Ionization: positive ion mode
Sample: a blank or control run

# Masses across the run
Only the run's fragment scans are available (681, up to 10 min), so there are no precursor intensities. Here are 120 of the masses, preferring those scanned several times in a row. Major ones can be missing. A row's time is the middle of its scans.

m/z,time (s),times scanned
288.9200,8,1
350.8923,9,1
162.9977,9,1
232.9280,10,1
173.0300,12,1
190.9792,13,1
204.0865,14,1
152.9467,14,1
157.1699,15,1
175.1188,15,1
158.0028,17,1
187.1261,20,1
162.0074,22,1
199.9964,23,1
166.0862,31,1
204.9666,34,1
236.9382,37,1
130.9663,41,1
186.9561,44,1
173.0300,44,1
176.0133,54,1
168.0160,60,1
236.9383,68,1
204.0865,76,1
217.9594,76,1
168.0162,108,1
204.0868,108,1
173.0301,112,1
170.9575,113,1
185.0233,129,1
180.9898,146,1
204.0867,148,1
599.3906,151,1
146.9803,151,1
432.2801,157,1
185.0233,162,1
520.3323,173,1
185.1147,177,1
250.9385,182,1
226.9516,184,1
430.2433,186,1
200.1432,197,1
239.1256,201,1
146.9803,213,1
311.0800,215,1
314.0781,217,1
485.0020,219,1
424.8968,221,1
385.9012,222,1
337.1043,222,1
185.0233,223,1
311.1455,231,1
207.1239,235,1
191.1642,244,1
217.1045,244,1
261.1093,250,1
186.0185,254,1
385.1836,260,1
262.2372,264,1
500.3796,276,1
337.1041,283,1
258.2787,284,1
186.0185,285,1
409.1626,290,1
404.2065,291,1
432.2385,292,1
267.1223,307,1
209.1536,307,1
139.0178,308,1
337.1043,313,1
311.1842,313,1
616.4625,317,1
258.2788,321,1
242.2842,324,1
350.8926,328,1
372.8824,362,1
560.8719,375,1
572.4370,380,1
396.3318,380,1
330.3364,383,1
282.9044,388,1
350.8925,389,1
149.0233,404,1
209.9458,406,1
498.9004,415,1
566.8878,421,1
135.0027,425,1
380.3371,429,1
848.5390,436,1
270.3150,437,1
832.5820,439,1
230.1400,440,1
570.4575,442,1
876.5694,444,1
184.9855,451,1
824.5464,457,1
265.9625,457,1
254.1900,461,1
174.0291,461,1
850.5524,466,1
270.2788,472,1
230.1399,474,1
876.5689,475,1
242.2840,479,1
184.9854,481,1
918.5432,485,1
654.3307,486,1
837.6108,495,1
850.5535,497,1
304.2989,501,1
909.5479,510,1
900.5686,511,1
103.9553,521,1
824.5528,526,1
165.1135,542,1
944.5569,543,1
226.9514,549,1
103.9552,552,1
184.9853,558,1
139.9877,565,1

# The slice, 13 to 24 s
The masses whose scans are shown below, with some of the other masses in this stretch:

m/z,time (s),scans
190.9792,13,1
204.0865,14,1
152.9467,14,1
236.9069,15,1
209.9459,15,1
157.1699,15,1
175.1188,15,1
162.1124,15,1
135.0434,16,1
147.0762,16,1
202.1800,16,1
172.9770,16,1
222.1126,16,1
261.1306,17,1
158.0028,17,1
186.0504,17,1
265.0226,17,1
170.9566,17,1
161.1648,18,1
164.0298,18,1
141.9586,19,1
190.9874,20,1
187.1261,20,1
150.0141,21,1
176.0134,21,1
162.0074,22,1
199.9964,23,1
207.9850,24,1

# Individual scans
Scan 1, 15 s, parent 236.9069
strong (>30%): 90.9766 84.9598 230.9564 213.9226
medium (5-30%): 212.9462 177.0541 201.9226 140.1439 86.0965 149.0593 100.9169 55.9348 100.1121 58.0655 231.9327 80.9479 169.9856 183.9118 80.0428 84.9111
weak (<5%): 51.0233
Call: Likely inorganic or metal-containing ion. (p = 0.80)

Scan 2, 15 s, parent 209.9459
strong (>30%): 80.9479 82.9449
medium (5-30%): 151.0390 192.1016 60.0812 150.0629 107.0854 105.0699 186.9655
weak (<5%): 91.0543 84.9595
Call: No confident match or formula.

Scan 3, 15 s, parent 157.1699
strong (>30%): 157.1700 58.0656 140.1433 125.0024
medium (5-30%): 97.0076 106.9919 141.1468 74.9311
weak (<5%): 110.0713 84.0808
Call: [M+H]+ of C9H20N2; a weak lead is 4-Amino-2,2,6,6-tetramethylpyridine, CC1(C)CC(N)CC(C)(C)N1 or something close to it. (p = 0.58).
Structure candidates for C9H20N2 [M+H]+, most likely first: 4-Amino-2,2,6,6-tetramethylpyridine, CC1(C)CC(N)CC(C)(C)N1: 0.49; something else: 0.51
Assigned peaks: 58.0656: C3H8N+ loss of C6H13N; 84.0808: C5H10N+ loss of C4H11N; 140.1433: C9H18N+ loss of NH3; 157.1700: C9H21N2+ (precursor)

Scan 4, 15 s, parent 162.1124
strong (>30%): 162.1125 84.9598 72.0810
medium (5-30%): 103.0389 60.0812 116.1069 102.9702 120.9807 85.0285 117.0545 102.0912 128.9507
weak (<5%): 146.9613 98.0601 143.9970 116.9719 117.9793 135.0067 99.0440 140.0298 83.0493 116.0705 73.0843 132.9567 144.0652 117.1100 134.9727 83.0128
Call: The ion is C7H16NO3+. (p = 0.98).
Assigned peaks: 60.0812: C3H10N+; 72.0810: C4H10N+ loss of C3H6O3; 83.0493: C5H7O+; 85.0285: C4H5O2+; 98.0601: C5H8NO+; 99.0440: C5H7O2+; 102.0912: C5H12NO+ loss of C2H4O2; 103.0389: C4H7O3+ loss of C3H9N; 116.0705: C5H10NO2+ loss of C2H6O; 116.1069: C6H14NO+ loss of CH2O2; 117.0545: C5H9O3+ loss of C2H7N; 162.1125: C7H16NO3+ (precursor)

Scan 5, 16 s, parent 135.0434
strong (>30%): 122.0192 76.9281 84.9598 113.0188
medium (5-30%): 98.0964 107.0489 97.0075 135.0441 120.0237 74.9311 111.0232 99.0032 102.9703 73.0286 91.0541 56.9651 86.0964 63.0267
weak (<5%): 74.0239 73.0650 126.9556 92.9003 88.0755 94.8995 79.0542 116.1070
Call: Best ion formula, uncertain: C8H7O2+. Possibly formed in the source. Some main peaks are unassigned, so the spectrum may be mixed.

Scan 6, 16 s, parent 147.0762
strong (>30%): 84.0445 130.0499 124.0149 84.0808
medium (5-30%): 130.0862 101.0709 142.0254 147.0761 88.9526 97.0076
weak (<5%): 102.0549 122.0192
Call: [M+H]+ of C5H10N2O3, probably Glutamine, NC(=O)CCC(N)C(=O)O. (p = 0.87).
Structure candidates for C5H10N2O3 [M+H]+, most likely first: Glutamine, NC(=O)CCC(N)C(=O)O: 0.87; something else: 0.13
Assigned peaks: 84.0445: C4H6NO+ loss of CH5NO2; 101.0709: C4H9N2O+ loss of CH2O2; 102.0549: C4H8NO2+ loss of CH3NO; 130.0499: C5H8NO3+ loss of NH3; 147.0761: C5H11N2O3+ (precursor)

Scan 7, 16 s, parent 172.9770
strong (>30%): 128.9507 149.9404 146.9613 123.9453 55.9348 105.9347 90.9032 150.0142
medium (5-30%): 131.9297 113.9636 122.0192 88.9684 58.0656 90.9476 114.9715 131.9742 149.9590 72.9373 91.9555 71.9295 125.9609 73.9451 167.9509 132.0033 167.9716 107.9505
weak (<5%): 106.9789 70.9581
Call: Likely inorganic or metal-containing ion. (p = 0.80)

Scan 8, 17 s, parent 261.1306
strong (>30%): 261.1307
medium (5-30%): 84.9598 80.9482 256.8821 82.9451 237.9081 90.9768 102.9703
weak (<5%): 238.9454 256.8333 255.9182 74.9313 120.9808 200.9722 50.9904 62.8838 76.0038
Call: The ion is C10H22NaO6+. Another ion of the same compound would help confirm this.

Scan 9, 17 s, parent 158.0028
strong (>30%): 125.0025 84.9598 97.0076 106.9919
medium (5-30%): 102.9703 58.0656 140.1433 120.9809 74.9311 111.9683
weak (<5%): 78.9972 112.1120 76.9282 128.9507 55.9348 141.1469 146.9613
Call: Reads as calcium adduct ion (CaC6H4N3+). (p = 0.67)

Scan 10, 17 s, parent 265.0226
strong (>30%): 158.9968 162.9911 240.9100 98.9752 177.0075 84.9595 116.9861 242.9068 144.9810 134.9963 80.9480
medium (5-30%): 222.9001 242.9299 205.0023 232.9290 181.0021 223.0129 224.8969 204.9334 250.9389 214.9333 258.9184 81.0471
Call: Reads as calcium adduct ion (CaC8H12NO5Na+). (p = 0.68)

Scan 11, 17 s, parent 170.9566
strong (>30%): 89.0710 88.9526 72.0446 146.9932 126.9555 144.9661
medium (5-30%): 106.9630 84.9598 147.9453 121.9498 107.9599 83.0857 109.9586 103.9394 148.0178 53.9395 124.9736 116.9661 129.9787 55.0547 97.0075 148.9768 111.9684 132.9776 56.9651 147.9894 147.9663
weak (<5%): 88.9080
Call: Likely inorganic or metal-containing ion. (p = 0.80)

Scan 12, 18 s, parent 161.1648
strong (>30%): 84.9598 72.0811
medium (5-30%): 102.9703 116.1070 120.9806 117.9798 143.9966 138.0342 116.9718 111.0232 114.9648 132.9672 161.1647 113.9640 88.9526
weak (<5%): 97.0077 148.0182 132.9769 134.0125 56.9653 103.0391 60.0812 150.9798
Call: The ion is C8H21N2O+. This scan alone may not settle the call. Some main peaks are unassigned, so the spectrum may be mixed.

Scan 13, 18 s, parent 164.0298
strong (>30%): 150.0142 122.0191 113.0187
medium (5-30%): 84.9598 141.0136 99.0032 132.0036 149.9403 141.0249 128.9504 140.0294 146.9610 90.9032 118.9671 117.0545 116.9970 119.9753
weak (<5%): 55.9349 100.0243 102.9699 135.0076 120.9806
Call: Mass differences fit CH4O to 132.0036, C2H2O to 122.0191.

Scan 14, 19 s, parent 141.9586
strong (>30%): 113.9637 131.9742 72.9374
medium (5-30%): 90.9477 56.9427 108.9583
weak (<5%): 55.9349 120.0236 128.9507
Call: Likely inorganic or metal-containing ion. (p = 0.80)

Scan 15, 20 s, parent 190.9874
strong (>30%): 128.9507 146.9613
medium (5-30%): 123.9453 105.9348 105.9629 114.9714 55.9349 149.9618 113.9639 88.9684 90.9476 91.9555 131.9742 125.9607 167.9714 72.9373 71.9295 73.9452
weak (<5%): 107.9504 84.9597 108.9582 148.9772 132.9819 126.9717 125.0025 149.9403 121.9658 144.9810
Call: Likely inorganic or metal-containing ion. (p = 0.80)

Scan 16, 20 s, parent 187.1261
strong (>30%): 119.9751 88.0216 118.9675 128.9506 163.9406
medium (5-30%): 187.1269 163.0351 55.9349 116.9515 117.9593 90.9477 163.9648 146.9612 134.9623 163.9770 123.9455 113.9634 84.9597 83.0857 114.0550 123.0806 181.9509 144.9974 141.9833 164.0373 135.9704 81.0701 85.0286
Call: Likely inorganic or metal-containing ion. (p = 0.80)

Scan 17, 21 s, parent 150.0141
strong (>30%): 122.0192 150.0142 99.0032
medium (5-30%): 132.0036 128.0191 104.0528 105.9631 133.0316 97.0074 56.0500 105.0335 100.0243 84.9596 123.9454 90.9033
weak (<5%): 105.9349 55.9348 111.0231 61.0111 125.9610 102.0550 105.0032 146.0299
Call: Mass differences fit H2O to 132.0036, CO to 122.0192.

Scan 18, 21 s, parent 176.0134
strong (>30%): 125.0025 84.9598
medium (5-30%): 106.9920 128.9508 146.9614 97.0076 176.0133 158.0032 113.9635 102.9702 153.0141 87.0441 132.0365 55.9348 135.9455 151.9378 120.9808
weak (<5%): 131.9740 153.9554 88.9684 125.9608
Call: Likely inorganic or metal-containing ion. This scan alone may not settle the call. (p = 0.78)

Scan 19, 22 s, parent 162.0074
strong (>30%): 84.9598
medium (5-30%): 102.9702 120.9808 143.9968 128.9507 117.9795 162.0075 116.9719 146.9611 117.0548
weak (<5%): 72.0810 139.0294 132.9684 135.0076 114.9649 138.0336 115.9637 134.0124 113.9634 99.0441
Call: Likely inorganic or metal-containing ion. (p = 0.80)

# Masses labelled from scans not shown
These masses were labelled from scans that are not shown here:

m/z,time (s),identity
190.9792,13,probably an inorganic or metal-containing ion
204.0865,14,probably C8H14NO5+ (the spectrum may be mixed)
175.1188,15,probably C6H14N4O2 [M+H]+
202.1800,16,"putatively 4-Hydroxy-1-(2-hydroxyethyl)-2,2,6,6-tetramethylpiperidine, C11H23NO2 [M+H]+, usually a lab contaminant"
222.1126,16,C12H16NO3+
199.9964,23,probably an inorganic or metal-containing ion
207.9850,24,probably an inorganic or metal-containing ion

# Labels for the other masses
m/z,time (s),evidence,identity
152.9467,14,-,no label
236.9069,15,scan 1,probably an inorganic or metal-containing ion
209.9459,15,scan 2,no label
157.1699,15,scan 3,"tentatively 4-Amino-2,2,6,6-tetramethylpyridine or an isomer, C9H20N2 [M+H]+, usually a lab contaminant"
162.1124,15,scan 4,C7H16NO3+
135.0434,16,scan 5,tentatively C8H7O2+ (the spectrum may be mixed)
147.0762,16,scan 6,"likely Glutamine, C5H10N2O3 [M+H]+"
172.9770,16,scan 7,probably an inorganic or metal-containing ion
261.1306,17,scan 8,probably C10H22NaO6+
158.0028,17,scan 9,probably a calcium adduct ion
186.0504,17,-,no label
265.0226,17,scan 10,probably a calcium adduct ion
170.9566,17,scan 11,probably an inorganic or metal-containing ion
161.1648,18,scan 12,probably C8H21N2O+ (the spectrum may be mixed)
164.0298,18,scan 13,no label
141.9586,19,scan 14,probably an inorganic or metal-containing ion
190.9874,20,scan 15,probably an inorganic or metal-containing ion
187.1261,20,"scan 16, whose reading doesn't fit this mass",no label
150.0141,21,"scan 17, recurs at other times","no label (perhaps background, or a peak's tail)"
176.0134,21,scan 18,probably an inorganic or metal-containing ion
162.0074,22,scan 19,probably an inorganic or metal-containing ion